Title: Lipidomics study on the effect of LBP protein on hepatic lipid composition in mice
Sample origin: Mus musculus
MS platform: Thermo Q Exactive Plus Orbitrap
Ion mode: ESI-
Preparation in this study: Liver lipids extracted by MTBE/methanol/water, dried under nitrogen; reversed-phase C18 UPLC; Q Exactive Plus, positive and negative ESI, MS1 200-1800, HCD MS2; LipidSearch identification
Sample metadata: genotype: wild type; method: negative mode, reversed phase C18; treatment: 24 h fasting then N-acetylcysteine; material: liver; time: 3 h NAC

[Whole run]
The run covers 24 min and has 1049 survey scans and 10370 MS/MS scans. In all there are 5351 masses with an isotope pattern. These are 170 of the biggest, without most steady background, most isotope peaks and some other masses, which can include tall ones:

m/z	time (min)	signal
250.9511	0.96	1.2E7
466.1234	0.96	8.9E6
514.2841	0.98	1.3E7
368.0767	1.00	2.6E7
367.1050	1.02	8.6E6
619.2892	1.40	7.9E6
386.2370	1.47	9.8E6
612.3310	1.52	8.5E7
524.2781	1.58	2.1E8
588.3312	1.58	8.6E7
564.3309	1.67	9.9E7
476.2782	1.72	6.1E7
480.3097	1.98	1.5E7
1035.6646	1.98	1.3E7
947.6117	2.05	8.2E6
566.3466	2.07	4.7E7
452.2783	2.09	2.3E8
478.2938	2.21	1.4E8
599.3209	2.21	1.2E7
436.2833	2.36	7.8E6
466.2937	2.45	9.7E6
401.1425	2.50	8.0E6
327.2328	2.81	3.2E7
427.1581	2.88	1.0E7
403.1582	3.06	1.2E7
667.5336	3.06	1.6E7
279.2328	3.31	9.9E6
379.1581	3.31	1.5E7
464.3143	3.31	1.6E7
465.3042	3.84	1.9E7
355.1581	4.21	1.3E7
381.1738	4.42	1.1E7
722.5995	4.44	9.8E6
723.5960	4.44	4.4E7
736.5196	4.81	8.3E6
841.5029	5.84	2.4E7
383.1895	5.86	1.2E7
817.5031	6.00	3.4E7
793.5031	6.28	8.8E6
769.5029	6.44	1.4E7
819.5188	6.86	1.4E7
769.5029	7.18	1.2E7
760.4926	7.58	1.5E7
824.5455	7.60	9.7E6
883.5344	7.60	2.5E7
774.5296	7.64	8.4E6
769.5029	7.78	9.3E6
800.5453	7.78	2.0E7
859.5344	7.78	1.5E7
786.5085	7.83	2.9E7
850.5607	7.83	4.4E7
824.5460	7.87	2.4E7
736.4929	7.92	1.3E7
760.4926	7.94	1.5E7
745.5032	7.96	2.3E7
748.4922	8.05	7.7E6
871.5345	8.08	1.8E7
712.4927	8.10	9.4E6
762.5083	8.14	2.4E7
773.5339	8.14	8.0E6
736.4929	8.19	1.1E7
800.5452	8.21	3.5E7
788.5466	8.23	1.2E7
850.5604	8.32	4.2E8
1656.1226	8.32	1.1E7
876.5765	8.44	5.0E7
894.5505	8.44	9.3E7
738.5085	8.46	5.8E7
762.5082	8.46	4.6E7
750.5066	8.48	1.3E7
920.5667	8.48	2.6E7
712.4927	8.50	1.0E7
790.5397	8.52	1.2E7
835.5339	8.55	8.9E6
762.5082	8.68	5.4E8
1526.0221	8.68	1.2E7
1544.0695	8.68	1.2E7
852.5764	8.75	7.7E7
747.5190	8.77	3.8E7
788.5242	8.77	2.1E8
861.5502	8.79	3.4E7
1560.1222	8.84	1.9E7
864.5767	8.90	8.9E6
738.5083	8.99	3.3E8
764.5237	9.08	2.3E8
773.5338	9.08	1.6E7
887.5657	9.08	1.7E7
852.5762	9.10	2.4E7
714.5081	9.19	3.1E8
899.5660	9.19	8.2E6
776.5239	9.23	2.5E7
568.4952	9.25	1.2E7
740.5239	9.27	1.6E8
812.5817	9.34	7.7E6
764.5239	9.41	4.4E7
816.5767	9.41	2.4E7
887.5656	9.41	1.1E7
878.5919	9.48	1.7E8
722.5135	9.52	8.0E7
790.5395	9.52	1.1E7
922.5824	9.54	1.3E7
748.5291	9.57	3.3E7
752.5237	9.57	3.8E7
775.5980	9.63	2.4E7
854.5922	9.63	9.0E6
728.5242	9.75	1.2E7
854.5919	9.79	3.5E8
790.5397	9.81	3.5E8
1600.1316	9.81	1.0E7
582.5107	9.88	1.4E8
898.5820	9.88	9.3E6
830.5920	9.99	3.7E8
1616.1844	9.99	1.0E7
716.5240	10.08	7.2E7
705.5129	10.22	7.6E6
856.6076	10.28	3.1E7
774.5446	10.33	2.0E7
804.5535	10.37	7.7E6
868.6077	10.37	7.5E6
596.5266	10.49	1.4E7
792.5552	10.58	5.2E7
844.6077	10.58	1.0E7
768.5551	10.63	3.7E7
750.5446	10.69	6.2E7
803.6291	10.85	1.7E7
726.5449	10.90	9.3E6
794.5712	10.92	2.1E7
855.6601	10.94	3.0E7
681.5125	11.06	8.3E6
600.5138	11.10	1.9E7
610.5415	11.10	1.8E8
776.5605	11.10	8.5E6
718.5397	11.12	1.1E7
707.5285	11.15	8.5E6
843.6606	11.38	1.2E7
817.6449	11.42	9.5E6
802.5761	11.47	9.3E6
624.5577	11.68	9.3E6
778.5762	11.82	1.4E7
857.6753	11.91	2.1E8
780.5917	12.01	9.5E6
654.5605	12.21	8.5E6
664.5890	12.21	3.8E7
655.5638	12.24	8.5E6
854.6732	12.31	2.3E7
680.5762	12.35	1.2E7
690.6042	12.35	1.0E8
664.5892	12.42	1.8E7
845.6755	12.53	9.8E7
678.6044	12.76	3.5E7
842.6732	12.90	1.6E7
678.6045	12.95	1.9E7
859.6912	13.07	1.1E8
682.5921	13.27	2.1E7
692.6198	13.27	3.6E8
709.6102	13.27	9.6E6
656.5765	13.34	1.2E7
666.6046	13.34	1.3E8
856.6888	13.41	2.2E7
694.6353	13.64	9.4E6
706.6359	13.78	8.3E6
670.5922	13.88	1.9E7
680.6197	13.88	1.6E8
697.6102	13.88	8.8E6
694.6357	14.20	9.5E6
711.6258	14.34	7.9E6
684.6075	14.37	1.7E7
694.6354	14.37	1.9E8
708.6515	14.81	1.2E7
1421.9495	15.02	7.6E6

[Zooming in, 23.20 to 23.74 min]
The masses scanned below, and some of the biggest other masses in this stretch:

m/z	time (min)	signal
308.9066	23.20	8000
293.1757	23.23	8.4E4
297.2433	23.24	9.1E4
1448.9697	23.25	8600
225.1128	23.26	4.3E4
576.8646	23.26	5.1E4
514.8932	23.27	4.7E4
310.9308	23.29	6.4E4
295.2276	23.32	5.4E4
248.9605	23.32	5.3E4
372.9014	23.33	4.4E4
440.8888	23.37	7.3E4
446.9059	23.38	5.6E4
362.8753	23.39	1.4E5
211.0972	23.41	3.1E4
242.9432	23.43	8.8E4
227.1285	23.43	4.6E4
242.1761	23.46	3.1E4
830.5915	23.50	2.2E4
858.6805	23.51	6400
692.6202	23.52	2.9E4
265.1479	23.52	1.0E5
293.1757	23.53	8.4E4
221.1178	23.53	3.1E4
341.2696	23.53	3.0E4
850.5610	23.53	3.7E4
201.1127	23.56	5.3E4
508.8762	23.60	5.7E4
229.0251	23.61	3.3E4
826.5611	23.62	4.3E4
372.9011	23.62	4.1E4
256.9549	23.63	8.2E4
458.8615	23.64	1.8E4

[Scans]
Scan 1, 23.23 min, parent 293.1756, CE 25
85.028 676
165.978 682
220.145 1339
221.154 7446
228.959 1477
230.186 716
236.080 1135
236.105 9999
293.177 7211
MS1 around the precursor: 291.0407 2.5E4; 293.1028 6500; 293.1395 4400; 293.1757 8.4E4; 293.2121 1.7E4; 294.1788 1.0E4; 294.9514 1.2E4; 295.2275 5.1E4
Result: C17H25O4-; most likely C17H26O4 as [M-H]-. No structure assigned. A better scan would help confirm this. Estimated probability 0.91.
Peaks:
  m/z 221.154 C14H21O2-
  m/z 236.105 C13H16O4-•
  m/z 293.177 C17H25O4- (precursor)

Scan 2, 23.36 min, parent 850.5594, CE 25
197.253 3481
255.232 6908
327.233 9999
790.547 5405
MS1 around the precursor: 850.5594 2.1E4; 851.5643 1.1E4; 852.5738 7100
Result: Best ion formula, uncertain: C47H81NO10P-. Estimated probability 0.86. Class: Glycerophospholipids.
Peaks:
  m/z 255.232 C16H31O2-
  m/z 327.233 C22H31O2-

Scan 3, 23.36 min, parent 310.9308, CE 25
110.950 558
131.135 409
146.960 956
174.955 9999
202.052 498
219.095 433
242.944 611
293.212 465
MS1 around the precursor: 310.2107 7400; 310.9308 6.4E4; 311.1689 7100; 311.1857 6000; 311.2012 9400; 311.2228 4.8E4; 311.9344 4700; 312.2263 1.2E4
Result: Likely inorganic or metal-containing ion. Estimated probability 0.80. The spectrum may be mixed.

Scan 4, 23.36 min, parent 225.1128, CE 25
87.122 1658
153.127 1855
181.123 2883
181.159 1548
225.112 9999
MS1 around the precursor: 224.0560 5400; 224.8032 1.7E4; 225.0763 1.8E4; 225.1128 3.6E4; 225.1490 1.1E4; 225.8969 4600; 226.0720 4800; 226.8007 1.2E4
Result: Best ion formula, uncertain: C12H17O4-. A better scan would help confirm this. The spectrum may be mixed.

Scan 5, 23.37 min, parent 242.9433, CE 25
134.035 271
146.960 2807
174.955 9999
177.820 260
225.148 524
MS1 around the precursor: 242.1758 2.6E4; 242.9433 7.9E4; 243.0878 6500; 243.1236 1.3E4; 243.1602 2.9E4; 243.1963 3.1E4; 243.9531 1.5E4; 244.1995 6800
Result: Likely inorganic or metal-containing ion. A better scan would help confirm this. Estimated probability 0.78. The spectrum may be mixed.

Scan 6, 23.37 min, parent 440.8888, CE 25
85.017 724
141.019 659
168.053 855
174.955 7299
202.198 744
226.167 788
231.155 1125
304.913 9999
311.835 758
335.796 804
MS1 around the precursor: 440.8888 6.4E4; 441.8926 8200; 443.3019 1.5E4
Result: Likely inorganic or metal-containing ion. A better scan would help confirm this. Estimated probability 0.78.

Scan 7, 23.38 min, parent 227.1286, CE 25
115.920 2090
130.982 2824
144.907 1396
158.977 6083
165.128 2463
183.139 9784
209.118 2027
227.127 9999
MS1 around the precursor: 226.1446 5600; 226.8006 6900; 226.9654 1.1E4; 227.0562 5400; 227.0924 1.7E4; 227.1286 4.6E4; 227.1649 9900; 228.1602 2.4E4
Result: Mass differences fit CO2 to 183.139. The spectrum may be mixed.

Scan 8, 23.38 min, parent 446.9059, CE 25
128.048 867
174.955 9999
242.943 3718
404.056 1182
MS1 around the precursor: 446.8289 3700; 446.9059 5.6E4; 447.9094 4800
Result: Likely inorganic or metal-containing ion. Estimated probability 0.65.

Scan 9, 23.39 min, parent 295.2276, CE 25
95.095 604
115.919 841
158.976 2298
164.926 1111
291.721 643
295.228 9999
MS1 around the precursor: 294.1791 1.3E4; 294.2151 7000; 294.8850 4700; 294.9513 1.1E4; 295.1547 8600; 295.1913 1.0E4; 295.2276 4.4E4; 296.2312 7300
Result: Best ion formula, uncertain: C18H31O3-. Another ion of the same compound would help confirm this.

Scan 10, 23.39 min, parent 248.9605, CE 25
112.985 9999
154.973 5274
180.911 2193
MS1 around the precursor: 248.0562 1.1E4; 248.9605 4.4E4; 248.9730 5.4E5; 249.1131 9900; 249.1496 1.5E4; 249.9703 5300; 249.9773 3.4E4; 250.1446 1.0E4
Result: Likely inorganic or metal-containing ion. Estimated probability 0.80. The spectrum may be mixed.

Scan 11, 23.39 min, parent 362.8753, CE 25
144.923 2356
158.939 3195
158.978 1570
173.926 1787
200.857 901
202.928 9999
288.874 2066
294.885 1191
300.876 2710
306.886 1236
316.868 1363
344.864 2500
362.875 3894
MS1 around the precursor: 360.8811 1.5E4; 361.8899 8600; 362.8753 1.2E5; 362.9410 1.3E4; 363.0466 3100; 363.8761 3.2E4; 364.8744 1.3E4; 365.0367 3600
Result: Likely inorganic or metal-containing ion. Estimated probability 0.80.

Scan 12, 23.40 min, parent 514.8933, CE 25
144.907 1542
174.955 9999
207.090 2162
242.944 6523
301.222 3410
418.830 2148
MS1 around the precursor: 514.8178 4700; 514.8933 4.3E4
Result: Likely inorganic or metal-containing ion. Estimated probability 0.80.

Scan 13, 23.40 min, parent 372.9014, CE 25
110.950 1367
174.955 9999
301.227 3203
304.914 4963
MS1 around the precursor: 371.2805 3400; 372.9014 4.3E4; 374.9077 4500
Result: Likely inorganic or metal-containing ion. A better scan would help confirm this. Estimated probability 0.78.

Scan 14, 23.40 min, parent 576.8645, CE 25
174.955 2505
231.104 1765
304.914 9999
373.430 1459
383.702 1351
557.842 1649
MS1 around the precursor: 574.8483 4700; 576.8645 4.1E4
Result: Likely inorganic or metal-containing ion. Estimated probability 0.65.

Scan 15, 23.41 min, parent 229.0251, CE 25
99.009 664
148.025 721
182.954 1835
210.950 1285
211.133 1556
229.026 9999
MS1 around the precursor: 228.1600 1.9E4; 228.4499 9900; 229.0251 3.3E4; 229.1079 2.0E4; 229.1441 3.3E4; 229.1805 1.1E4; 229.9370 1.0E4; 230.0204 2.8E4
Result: Likely inorganic or metal-containing ion. A better scan would help confirm this. Estimated probability 0.78. The spectrum may be mixed.

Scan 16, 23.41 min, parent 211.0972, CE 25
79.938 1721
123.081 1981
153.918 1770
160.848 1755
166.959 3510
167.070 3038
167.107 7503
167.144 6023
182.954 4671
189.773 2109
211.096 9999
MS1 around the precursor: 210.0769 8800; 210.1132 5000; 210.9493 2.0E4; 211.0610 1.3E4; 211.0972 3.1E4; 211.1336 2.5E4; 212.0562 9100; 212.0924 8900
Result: Mass differences fit CO2 to 167.107. The spectrum may be mixed.

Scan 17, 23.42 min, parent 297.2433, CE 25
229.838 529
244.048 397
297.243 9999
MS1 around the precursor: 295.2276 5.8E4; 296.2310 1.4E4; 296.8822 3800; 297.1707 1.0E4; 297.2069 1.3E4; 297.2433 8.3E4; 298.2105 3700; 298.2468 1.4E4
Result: The ion is C18H33O3-. A better scan would help confirm this.

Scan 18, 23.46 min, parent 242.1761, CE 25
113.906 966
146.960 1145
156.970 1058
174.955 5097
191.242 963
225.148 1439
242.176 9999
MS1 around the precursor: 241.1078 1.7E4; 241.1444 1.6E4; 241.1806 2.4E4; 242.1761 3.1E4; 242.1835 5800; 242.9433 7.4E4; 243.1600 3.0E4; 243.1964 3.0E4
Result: Best ion formula, uncertain: C13H24NO3-. The call may need more than this one scan.

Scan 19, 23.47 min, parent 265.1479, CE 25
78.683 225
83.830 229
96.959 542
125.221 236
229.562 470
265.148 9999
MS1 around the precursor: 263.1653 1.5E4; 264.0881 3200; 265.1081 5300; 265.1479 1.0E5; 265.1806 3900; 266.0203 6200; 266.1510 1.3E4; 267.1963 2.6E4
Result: Likely inorganic or metal-containing ion. A better scan would help confirm this. Estimated probability 0.78.

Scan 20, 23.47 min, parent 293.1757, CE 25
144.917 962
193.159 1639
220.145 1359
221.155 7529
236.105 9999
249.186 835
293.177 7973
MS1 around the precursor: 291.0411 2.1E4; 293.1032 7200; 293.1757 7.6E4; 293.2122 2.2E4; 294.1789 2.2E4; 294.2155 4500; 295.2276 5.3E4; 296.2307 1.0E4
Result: C17H25O4-; most likely C17H26O4 as [M-H]-. No structure assigned. Estimated probability 0.97.
Peaks:
  m/z 193.159 C13H21O-
  m/z 221.155 C14H21O2-
  m/z 236.105 C13H16O4-•
  m/z 249.186 C16H25O2-
  m/z 293.177 C17H25O4- (precursor)
Structure candidates for C17H26O4 [M-H]-, most likely first:
  0.36 CC(C)(C)C1=CC(O)(CCC(=O)O)C=C(C(C)(C)C)C1=O
  0.04 CCOC(=O)C1=CC(O)(C(C)(C)C)C(=O)C(C(C)(C)C)=C1
  0.04 (3,5-ditert-butyl-4-hydroxyphenyl) 3-hydroxypropanoate, CC(C)(C)c1cc(OC(=O)CCO)cc(C(C)(C)C)c1O
  0.56 something else

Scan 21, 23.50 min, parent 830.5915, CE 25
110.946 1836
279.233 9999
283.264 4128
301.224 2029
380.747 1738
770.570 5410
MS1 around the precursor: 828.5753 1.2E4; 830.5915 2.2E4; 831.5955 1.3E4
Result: phosphatidylcholine; PC 18:0_18:2; C44H84NO8P; [M+HCOO]-.
Peaks:
  m/z 279.233 C18H31O2-
  m/z 283.264 C18H35O2-
  m/z 770.570 C43H81NO8P-

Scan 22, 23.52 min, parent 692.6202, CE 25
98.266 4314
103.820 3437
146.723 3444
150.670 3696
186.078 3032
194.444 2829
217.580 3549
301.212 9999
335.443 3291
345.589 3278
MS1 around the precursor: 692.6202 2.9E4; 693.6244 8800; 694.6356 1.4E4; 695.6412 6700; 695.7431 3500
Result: Best ion formula, uncertain: C43H82NO5-. A better scan would help confirm this. Some main peaks are unassigned, so the spectrum may be mixed.

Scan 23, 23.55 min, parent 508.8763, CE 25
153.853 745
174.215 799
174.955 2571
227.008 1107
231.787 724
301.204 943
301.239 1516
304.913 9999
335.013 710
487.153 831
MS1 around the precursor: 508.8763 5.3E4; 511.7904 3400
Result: Likely inorganic or metal-containing ion. Estimated probability 0.80.

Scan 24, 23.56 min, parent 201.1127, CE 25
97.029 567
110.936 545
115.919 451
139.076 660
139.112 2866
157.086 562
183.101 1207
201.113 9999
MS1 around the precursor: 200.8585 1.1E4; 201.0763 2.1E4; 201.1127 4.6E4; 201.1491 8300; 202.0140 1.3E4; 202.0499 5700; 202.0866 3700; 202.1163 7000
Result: The ion is C10H17O4-. Estimated probability 0.92.
Peaks:
  m/z 97.029 C5H5O2-
  m/z 139.076 C8H11O2-
  m/z 139.112 C9H15O-
  m/z 157.086 C8H13O3-
  m/z 201.113 C10H17O4- (precursor)

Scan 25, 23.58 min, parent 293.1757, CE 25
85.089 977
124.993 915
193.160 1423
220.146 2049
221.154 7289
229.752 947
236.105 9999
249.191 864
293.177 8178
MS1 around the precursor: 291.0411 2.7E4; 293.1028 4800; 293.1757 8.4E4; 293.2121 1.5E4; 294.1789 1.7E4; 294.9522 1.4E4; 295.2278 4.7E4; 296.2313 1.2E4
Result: The ion is C17H25O4-. Estimated probability 1.00.
Peaks:
  m/z 193.160 C13H21O-
  m/z 220.146 C14H20O2-•
  m/z 221.154 C14H21O2-
  m/z 236.105 C13H16O4-•
  m/z 293.177 C17H25O4- (precursor)

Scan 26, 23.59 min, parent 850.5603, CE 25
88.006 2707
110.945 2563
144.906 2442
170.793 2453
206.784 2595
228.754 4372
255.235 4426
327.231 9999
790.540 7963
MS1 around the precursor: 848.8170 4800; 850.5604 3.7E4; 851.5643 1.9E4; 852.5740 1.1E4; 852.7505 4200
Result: Tentatively the lipid PE 40:6 (C45H78NO8P, [M+CH3COO]-).

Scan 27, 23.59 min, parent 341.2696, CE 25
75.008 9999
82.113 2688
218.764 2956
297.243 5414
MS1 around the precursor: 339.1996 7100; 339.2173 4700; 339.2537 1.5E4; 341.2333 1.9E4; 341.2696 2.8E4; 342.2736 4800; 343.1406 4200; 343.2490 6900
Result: Best ion formula, uncertain: C20H37O4-.

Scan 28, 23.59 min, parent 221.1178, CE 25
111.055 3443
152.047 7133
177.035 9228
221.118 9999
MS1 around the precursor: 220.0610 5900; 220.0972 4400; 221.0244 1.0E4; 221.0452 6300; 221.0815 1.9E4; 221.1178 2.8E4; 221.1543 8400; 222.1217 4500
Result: Best ion formula, uncertain: C13H17O3-. A better scan would help confirm this. The spectrum may be mixed.

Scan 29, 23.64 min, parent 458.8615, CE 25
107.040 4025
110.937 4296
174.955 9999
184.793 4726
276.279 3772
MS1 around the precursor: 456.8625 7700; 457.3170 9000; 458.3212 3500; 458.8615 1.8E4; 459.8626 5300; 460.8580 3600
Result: Likely inorganic or metal-containing ion. Estimated probability 0.65.

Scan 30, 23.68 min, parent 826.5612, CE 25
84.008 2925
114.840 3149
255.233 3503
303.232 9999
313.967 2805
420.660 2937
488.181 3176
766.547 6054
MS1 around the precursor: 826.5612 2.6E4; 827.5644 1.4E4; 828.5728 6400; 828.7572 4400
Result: Probably PC 36:4, C44H80NO8P, as [M+HCOO]-.

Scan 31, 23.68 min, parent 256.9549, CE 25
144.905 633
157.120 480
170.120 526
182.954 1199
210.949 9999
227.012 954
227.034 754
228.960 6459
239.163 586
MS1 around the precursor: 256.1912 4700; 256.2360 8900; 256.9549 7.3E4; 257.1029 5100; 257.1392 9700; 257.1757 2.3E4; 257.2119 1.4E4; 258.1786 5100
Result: Likely inorganic or metal-containing ion. Estimated probability 0.80.

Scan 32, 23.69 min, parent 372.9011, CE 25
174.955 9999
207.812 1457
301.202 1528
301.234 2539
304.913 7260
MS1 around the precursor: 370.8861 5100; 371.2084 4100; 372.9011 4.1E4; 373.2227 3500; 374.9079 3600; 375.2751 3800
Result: Likely inorganic or metal-containing ion. A better scan would help confirm this. Estimated probability 0.78.

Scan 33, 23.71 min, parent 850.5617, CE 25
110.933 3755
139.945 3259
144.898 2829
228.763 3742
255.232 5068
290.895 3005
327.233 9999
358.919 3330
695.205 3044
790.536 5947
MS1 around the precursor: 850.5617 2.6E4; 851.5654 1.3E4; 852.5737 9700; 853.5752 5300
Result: The fragments point to phosphatidylcholine: PC 16:0_22:6, C46H80NO8P, [M+HCOO]-. Double-bond positions are not determined.
Peaks:
  m/z 255.232 C16H31O2-
  m/z 327.233 C22H31O2-

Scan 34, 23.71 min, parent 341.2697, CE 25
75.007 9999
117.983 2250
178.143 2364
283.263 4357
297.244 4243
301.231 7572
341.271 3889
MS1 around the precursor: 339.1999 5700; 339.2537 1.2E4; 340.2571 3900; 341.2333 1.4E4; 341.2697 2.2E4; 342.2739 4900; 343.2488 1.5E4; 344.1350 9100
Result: The ion is C20H37O4-. A better scan would help confirm this.

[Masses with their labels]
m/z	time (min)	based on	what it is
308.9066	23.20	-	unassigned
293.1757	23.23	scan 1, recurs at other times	probably C17H26O4 [M-H]- (perhaps background, or a peak's tail)
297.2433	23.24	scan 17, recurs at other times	probably C18H33O3- (perhaps background, or a peak's tail)
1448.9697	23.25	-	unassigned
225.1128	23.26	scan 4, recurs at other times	tentatively C12H17O4- (the spectrum may be mixed) (perhaps background, or a peak's tail)
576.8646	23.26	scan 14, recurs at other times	probably an inorganic or metal-containing ion (perhaps background, or a peak's tail)
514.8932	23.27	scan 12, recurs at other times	probably an inorganic or metal-containing ion (perhaps background, or a peak's tail)
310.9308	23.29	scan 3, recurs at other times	probably an inorganic or metal-containing ion (perhaps background, or a peak's tail)
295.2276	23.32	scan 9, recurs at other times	tentatively C18H31O3- (perhaps background, or a peak's tail)
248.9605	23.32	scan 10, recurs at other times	probably an inorganic or metal-containing ion (perhaps background, or a peak's tail)
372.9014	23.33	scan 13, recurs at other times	probably an inorganic or metal-containing ion (perhaps background, or a peak's tail)
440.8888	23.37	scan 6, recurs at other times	probably an inorganic or metal-containing ion (perhaps background, or a peak's tail)
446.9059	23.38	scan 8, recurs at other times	probably an inorganic or metal-containing ion (perhaps background, or a peak's tail)
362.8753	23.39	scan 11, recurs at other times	probably an inorganic or metal-containing ion (perhaps background, or a peak's tail)
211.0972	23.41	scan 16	unassigned
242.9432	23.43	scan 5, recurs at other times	probably an inorganic or metal-containing ion (perhaps background, or a peak's tail)
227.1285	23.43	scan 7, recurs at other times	unassigned (perhaps background, or a peak's tail)
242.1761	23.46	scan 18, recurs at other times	tentatively C13H24NO3- (perhaps background, or a peak's tail)
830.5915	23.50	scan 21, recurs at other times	PC 18:0_18:2, C44H84NO8P [M+HCOO]- (perhaps background, or a peak's tail)
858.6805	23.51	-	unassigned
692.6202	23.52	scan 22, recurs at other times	tentatively C43H82NO5- (the spectrum may be mixed) (perhaps background, or a peak's tail)
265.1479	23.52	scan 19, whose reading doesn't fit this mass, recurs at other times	unassigned (perhaps background, or a peak's tail)
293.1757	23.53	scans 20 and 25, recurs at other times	probably C17H26O4 [M-H]- (perhaps background, or a peak's tail)
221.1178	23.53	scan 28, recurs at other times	tentatively C13H17O3- (the spectrum may be mixed) (perhaps background, or a peak's tail)
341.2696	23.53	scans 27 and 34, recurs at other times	tentatively C20H37O4- (perhaps background, or a peak's tail)
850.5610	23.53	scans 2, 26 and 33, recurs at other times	PC 16:0_22:6, C46H80NO8P [M+HCOO]- (perhaps background, or a peak's tail)
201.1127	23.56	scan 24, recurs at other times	C10H17O4- (perhaps background, or a peak's tail)
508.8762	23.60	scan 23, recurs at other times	probably an inorganic or metal-containing ion (perhaps background, or a peak's tail)
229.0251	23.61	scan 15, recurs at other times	probably an inorganic or metal-containing ion (perhaps background, or a peak's tail)
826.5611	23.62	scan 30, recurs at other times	likely PC 36:4, C44H80NO8P [M+HCOO]- (perhaps background, or a peak's tail)
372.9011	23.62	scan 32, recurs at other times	probably an inorganic or metal-containing ion (perhaps background, or a peak's tail)
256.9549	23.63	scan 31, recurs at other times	probably an inorganic or metal-containing ion (perhaps background, or a peak's tail)
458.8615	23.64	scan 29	probably an inorganic or metal-containing ion